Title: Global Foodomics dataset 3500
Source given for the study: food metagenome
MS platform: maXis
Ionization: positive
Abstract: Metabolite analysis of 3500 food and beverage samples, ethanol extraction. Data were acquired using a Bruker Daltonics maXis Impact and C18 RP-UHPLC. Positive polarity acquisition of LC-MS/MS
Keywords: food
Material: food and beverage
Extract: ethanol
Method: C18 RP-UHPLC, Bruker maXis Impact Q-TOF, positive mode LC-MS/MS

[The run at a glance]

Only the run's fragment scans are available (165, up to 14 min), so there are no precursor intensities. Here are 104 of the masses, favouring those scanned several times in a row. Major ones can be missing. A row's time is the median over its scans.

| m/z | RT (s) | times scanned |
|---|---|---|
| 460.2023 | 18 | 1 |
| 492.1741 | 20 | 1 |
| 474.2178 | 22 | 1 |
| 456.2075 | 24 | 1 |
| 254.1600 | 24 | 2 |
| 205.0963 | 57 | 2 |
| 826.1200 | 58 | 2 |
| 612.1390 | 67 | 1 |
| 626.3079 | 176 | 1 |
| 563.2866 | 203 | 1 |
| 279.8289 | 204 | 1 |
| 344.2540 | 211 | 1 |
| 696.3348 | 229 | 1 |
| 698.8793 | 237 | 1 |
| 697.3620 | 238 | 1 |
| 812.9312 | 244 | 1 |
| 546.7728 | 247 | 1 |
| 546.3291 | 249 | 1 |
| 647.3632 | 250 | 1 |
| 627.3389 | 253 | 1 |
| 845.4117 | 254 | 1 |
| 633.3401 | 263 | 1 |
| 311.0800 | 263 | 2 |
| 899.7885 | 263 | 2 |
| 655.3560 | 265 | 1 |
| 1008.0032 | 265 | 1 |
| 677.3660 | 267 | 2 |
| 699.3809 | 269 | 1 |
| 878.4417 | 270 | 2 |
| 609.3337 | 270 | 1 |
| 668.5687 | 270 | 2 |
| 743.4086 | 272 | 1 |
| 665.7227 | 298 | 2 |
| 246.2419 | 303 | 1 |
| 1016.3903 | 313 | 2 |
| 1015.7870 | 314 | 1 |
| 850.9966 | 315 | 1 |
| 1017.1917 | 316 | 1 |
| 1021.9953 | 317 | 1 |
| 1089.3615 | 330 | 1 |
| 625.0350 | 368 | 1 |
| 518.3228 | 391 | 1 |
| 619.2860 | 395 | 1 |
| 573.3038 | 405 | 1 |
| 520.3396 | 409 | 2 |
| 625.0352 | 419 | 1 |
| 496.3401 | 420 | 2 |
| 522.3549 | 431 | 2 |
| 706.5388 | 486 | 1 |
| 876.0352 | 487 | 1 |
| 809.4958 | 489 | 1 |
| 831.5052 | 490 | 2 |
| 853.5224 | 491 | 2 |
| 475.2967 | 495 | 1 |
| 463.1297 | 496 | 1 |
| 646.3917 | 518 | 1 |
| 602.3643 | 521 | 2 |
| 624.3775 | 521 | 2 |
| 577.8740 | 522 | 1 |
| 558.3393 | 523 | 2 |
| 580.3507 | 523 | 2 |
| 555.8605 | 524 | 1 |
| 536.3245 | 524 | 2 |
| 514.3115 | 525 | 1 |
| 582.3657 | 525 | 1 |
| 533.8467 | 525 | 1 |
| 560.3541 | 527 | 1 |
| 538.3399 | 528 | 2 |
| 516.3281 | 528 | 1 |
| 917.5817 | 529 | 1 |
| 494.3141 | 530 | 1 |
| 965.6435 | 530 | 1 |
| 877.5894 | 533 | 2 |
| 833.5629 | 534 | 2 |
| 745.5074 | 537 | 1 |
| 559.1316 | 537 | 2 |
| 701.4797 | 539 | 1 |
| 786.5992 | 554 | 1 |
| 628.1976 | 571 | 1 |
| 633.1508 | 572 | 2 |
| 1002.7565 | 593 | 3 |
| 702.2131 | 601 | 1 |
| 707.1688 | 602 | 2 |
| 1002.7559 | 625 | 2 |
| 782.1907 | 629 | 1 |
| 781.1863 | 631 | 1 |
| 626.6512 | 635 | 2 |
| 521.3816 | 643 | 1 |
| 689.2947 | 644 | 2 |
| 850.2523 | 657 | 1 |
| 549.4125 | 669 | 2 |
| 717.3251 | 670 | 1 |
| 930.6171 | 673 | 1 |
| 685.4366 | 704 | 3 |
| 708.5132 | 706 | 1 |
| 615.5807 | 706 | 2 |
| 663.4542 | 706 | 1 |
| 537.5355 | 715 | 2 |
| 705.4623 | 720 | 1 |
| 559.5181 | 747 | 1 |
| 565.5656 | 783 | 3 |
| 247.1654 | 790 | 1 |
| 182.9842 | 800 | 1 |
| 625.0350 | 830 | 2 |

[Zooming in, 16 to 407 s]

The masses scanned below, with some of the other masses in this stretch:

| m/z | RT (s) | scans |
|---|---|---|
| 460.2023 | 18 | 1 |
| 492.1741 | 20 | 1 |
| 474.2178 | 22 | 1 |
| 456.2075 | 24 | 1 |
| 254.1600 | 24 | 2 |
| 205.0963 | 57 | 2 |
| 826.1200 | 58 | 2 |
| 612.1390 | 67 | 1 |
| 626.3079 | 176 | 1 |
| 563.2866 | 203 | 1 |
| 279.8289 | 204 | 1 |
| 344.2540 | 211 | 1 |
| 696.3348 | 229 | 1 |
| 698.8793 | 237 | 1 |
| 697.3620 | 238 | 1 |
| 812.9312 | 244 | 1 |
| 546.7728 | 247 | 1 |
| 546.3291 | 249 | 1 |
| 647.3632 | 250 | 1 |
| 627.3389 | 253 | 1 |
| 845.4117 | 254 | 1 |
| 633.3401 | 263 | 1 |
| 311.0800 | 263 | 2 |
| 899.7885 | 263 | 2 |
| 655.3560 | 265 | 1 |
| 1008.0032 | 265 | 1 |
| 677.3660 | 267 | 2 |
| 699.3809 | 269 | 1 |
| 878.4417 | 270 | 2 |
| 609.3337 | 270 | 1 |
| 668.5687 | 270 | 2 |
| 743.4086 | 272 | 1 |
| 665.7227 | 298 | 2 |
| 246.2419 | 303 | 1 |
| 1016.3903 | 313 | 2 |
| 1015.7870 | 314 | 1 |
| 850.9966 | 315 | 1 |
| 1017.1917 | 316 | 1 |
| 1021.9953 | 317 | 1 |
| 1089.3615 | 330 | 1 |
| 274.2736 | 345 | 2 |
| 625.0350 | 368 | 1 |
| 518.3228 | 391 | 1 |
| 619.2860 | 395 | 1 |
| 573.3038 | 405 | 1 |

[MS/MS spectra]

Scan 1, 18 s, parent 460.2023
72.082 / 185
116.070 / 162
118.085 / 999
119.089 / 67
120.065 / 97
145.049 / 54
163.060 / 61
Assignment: Low-mass fragments fit 120.065 C4H10NO3+, 118.085 C5H12NO2+, 116.070 C5H10NO2+, 72.082 C4H10N+.

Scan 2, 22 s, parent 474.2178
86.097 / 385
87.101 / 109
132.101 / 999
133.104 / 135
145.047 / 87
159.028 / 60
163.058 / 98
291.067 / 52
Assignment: Tentative composition C19H32N5O9+. This scan alone may not settle the call.
Annotated peaks:
- 86.097 C5H12N+

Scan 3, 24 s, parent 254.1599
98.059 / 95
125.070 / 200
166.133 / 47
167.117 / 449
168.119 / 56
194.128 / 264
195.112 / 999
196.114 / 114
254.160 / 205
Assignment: Tentatively Verpacamide A, NC(N)=NCCCC1NC(=O)C2CCCN2C1=O or a related isomer (C11H19N5O2, [M+H]+). Class: Carboxylic acids and derivatives.
Annotated peaks:
- 98.059 C5H8NO+ (loss of C6H12N4O)
- 125.070 C6H9N2O+ (loss of C5H11N3O)
- 167.117 C9H15N2O+ (loss of C2H5N3O)
- 194.128 C10H16N3O+ (loss of CH4N2O)
- 195.112 C10H15N2O2+ (loss of CH5N3)
- 254.160 C11H20N5O2+ precursor

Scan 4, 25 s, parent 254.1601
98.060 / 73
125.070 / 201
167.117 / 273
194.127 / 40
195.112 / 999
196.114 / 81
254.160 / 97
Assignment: Tentatively Verpacamide A, NC(N)=NCCCC1NC(=O)C2CCCN2C1=O or a related isomer (C11H19N5O2, [M+H]+). Class: Carboxylic acids and derivatives.
Annotated peaks:
- 98.060 C5H8NO+ (loss of C6H12N4O)
- 125.070 C6H9N2O+ (loss of C5H11N3O)
- 167.117 C9H15N2O+ (loss of C2H5N3O)
- 254.160 C11H20N5O2+ precursor

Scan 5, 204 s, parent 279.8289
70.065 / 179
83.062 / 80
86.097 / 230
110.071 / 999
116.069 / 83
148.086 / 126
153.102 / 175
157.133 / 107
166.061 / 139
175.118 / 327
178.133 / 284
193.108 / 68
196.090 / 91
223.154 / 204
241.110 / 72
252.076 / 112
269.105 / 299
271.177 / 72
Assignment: Low-mass fragments fit 70.065 C4H8N+.

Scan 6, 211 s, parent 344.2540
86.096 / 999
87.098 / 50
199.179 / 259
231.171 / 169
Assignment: Ion C17H34N3O4+, likely [M+H]+ of C17H33N3O4; structure open.
Annotated peaks:
- 86.096 C5H12N+
- 231.171 C11H23N2O3+ (loss of C6H11NO)
Structure candidates for C17H33N3O4 [M+H]+, most likely first:
- Ile-Ile-Val, CCC(C)C(N)C(=O)NC(C(=O)NC(C(=O)O)C(C)C)C(C)CC (18%)
- Leu-Ile-Val, CCC(C)C(NC(=O)C(N)CC(C)C)C(=O)NC(C(=O)O)C(C)C (7%)
- Ile-Leu-Val, CCC(C)C(N)C(=O)NC(CC(C)C)C(=O)NC(C(=O)O)C(C)C (7%)
- Leu-Leu-Val, CC(C)CC(N)C(=O)NC(CC(C)C)C(=O)NC(C(=O)O)C(C)C (5%)
- something else (63%)

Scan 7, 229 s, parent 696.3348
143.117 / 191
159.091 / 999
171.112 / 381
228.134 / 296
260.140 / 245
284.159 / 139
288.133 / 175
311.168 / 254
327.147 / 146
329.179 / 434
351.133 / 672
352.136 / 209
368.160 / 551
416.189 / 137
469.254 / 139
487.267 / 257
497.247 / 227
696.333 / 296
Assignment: Tentatively CC(NC(=O)C(N)C(C)C)C(=O)NCC(=O)NC(C(=O)NC(Cc1c[nH]c2ccccc12)C(=O)NC(Cc1ccc(O)cc1)C(=O)O)C(C)O or a related isomer (C34H45N7O9, [M+H]+). Class: Polypeptides.
Annotated peaks:
- 143.117 C7H15N2O+
- 159.091 C10H11N2+
- 171.112 C8H15N2O2+
- 228.134 C10H18N3O3+
- 260.140 C14H18N3O2+
- 311.168 C9H23N6O6+
- 416.189 C15H26N7O7+
- 497.247 C24H37N2O9+ (loss of C10H9N5)
- 696.333 C34H46N7O9+ precursor
Structure candidates for C34H45N7O9 [M+H]+, most likely first:
- CC(NC(=O)C(N)C(C)C)C(=O)NCC(=O)NC(C(=O)NC(Cc1c[nH]c2ccccc12)C(=O)NC(Cc1ccc(O)cc1)C(=O)O)C(C)O (41%)
- something else (59%)

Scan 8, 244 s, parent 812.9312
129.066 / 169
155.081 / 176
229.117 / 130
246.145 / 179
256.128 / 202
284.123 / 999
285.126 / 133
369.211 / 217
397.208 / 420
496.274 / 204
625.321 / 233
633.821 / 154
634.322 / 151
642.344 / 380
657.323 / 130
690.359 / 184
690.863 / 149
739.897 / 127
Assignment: Low-mass fragments fit 129.066 C5H9N2O2+.

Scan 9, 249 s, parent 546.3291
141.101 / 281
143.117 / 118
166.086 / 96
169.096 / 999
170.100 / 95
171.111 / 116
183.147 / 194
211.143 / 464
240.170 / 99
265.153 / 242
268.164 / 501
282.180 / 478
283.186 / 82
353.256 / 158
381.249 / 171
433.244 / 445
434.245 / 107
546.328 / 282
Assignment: Tentatively CCC(C)C(N)C(=O)N1CCCC1C(=O)NC(C)C(=O)NC(C(=O)NC(Cc1ccccc1)C(=O)O)C(C)C or a related isomer (C28H43N5O6, [M+H]+). Class: Polypeptides.
Annotated peaks:
- 166.086 C9H12NO2+
- 169.096 C8H13N2O2+
- 211.143 C11H19N2O2+
- 240.170 C12H22N3O2+
- 268.164 C13H22N3O3+
- 282.180 C14H24N3O3+
- 353.256 C18H33N4O3+ (loss of C10H11NO3)
- 381.249 C19H33N4O4+ (loss of C9H11NO2)
- 433.244 C22H33N4O5+ (loss of C6H11NO)
- 546.328 C28H44N5O6+ precursor
Structure candidates for C28H43N5O6 [M+H]+, most likely first:
- CCC(C)C(N)C(=O)N1CCCC1C(=O)NC(C)C(=O)NC(C(=O)NC(Cc1ccccc1)C(=O)O)C(C)C (41%)
- CC(C)CC(N)C(=O)N1CCCC1C(=O)NC(C)C(=O)NC(C(=O)NC(Cc1ccccc1)C(=O)O)C(C)C (in silico) (4%)
- something else (55%)

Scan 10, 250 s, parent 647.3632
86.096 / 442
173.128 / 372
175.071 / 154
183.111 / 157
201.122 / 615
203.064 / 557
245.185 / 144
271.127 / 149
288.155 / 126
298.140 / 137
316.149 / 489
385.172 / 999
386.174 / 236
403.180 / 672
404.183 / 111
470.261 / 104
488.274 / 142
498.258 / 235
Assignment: Tentatively CCC(C)C(NC(=O)C(CC(=O)O)NC(=O)C(N)CO)C(=O)NC(CO)C(=O)NC(CC(C)C)C(=O)NC(CC(C)C)C(=O)O or a related isomer (C28H50N6O11, [M+H]+).
Annotated peaks:
- 86.096 C5H12N+
- 173.128 C8H17N2O2+
- 175.071 C6H11N2O4+
- 183.111 C7H13N5O+•
- 203.064 C5H9N5O4+•
- 288.155 C12H22N3O5+
- 298.140 C13H20N3O5+

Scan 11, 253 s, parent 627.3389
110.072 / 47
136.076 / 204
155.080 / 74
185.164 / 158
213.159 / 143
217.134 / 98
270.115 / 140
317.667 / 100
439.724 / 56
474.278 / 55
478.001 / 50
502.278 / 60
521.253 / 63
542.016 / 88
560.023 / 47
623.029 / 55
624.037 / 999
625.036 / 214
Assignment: Tentative composition C30H52NaO12+. This scan alone may not settle the call. Some main peaks are unassigned, so the spectrum may be mixed.

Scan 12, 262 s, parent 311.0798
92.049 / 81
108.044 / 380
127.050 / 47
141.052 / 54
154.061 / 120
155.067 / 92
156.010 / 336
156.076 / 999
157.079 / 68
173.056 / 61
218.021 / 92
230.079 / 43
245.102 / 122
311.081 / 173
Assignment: [M+H]+ of C12H14N4O4S, probably Sulfadimethoxine, COc1cc(NS(=O)(=O)c2ccc(N)cc2)nc(OC)n1.

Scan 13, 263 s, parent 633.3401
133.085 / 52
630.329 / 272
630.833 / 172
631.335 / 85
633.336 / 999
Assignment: Tentative composition C33H54KO9+. Another ion of the same compound would help confirm this.

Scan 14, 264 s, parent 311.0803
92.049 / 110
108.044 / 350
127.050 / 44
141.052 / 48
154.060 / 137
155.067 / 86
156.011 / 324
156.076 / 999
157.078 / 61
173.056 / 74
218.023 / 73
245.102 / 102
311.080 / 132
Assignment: [M+H]+ of C12H14N4O4S, probably Sulfadimethoxine, COc1cc(NS(=O)(=O)c2ccc(N)cc2)nc(OC)n1. Class: Benzene and substituted derivatives.
Annotated peaks:
- 92.049 C6H6N+
- 108.044 C6H6NO+
- 127.050 C5H7N2O2+ (loss of C7H8N2O2S)
- 154.060 C6H8N3O2+ (loss of C6H7NO2S)
- 156.011 C6H6NO2S+ (loss of C6H9N3O2)
- 156.076 C6H10N3O2+ (loss of C6H5NO2S)
- 173.056 C6H9N2O4+ (loss of C6H6N2S)
- 218.023 C6H8N3O4S+ (loss of C6H7N)
- 311.080 C12H15N4O4S+ precursor
Structure candidates for C12H14N4O4S [M+H]+, most likely first:
- Sulfadimethoxine, COc1cc(NS(=O)(=O)c2ccc(N)cc2)nc(OC)n1 (79%)
- sulphamoprine, COc1cc(OC)nc(NS(=O)(=O)c2ccc(N)cc2)n1 (9%)
- Sulfadoxine, COc1ncnc(NS(=O)(=O)c2ccc(N)cc2)c1OC (5%)
- something else (7%)

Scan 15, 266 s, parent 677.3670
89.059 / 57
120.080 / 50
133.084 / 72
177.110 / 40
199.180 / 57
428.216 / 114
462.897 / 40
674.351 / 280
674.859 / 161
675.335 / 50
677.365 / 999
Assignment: Composition C36H49N6O7+; not identified further. This scan alone may not settle the call.

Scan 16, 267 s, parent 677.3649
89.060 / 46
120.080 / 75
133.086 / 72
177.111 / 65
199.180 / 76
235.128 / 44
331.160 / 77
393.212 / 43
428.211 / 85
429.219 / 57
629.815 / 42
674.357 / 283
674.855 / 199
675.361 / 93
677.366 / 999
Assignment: Ion C36H49N6O7+, likely [M+H]+ of C36H48N6O7; structure open. This scan alone may not settle the call.
Annotated peaks:
- 120.080 C8H10N+
- 199.180 C11H23N2O+
- 235.128 C9H19N2O5+
- 331.160 C13H23N4O6+
- 393.212 C19H29N4O5+
- 428.211 C18H30N5O7+
- 429.219 C27H29N2O3+
Structure candidates for C36H48N6O7 [M+H]+, most likely first:
- CCC(C)C(N)C(=O)NC(C(=O)NC(Cc1ccc(O)cc1)C(=O)N1CCCC1C(=O)NC(Cc1c[nH]c2ccccc12)C(=O)O)C(C)C (16%)
- CCC(C)C(NC(=O)C(N)C(C)C)C(=O)NC(Cc1ccc(O)cc1)C(=O)N1CCCC1C(=O)NC(Cc1c[nH]c2ccccc12)C(=O)O (in silico) (11%)
- something else (73%)

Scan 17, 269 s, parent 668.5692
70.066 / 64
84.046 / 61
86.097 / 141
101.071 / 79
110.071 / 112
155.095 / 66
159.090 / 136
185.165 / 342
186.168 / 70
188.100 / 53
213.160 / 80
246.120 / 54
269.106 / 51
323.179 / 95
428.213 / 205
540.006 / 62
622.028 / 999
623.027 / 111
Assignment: Low-mass fragments fit 110.071 C5H8N3+, 101.071 C4H9N2O+, 86.097 C5H12N+, 70.066 C4H8N+.

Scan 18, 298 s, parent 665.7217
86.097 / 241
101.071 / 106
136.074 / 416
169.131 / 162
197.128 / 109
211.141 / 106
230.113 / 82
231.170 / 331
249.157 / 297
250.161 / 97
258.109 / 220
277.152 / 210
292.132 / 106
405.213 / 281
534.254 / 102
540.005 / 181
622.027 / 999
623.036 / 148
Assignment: Low-mass fragments fit 101.071 C4H9N2O+, 86.097 C5H12N+.

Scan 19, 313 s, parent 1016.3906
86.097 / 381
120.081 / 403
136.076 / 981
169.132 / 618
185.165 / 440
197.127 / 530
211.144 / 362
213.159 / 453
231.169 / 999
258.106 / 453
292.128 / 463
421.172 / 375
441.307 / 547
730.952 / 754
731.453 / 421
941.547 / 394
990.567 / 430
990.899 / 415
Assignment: Low-mass fragments fit 120.081 C8H10N+, 86.097 C5H12N+.

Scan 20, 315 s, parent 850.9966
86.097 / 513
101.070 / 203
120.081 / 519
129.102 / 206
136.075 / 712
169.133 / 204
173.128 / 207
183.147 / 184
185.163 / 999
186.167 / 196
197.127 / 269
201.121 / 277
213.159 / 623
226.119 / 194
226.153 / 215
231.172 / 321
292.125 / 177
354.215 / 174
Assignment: Low-mass fragments fit 120.081 C8H10N+, 101.070 C4H9N2O+, 86.097 C5H12N+.

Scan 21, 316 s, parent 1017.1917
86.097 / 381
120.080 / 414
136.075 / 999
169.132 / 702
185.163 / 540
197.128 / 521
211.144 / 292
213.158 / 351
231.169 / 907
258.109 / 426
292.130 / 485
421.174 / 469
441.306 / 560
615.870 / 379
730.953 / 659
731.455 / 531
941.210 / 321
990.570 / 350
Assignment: Low-mass fragments fit 120.080 C8H10N+, 86.097 C5H12N+.

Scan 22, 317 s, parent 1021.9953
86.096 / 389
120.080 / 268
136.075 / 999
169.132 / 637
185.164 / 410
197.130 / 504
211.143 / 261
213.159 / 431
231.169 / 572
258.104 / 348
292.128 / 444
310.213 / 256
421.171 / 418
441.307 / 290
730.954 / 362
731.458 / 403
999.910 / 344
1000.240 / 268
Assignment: Low-mass fragments fit 120.080 C8H10N+, 86.096 C5H12N+.

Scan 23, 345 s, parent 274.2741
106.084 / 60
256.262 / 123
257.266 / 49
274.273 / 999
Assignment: Composition C16H36NO2+; not identified further.

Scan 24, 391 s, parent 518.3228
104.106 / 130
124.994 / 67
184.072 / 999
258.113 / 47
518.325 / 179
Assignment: Probably LPC 18:3, C26H48NO7P, as [M+H]+.
Annotated peaks:
- 104.106 C5H14NO+
- 184.072 C5H15NO4P+
- 258.113 C15H16NO3+
- 518.325 C26H49NO7P+ precursor

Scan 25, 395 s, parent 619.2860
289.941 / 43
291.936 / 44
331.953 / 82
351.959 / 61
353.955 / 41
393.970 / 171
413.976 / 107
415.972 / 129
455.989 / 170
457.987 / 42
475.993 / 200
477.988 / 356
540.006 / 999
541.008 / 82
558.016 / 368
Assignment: Composition C27H49NaO12P+; not identified further. This scan alone may not settle the call. Some main peaks are unassigned, so the spectrum may be mixed.

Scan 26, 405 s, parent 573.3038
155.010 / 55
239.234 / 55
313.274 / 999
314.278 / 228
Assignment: Probably LPI 16:0, C25H49O12P, as [M+H]+.
Annotated peaks:
- 155.010 C3H8O5P+
- 313.274 C19H37O3+

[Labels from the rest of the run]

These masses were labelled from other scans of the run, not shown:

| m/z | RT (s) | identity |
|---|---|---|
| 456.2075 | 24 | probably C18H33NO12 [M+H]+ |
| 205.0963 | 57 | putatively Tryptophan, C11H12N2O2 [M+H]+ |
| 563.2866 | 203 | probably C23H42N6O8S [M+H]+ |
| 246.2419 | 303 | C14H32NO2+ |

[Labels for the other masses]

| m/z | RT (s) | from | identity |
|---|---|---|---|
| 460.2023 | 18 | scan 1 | unknown |
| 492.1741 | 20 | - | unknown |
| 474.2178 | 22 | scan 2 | tentatively C19H32N5O9+ |
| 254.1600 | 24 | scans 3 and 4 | tentatively Verpacamide A or an isomer, C11H19N5O2 [M+H]+ |
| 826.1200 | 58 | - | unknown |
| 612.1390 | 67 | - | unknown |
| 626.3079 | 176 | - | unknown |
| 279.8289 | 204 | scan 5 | unknown |
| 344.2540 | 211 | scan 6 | probably C17H33N3O4 [M+H]+ |
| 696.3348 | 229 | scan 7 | tentatively CC(NC(=O)C(N)C(C)C)C(=O)NCC(=O)NC(C(=O)NC(Cc1c[nH]c2ccccc12)C(=O)NC(Cc1ccc(O)cc1)C(=O)O)C(C)O or an isomer, C34H45N7O9 [M+H]+ |
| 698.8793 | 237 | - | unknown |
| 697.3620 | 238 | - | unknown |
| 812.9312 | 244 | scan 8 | unknown |
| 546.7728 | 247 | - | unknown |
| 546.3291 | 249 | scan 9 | tentatively CCC(C)C(N)C(=O)N1CCCC1C(=O)NC(C)C(=O)NC(C(=O)NC(Cc1ccccc1)C(=O)O)C(C)C or an isomer, C28H43N5O6 [M+H]+ |
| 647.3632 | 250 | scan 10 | tentatively CCC(C)C(NC(=O)C(CC(=O)O)NC(=O)C(N)CO)C(=O)NC(CO)C(=O)NC(CC(C)C)C(=O)NC(CC(C)C)C(=O)O or an isomer, C28H50N6O11 [M+H]+ |
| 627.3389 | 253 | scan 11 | tentatively C30H52NaO12+ (the spectrum may be mixed) |
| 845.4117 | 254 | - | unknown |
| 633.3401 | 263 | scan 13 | tentatively C33H54KO9+ |
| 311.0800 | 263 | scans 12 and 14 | likely Sulfadimethoxine, C12H14N4O4S [M+H]+, often an added standard |
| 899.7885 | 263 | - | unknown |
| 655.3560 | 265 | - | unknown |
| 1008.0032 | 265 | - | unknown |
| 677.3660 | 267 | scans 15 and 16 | probably C36H48N6O7 [M+H]+ |
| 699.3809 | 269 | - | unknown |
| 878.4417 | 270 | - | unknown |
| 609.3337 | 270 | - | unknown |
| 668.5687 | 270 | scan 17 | unknown |
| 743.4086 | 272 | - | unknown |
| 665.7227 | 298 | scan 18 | unknown |
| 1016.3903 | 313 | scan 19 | unknown |
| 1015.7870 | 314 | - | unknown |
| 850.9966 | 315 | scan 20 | unknown |
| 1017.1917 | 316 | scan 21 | unknown |
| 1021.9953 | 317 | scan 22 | unknown |
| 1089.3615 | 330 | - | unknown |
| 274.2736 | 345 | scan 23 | probably C16H36NO2+ |
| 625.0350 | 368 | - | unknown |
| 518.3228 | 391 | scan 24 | likely LPC 18:3, C26H48NO7P [M+H]+ |
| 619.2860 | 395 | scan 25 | probably C27H49NaO12P+ (the spectrum may be mixed) |
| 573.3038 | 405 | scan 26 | likely LPI 16:0, C25H49O12P [M+H]+ |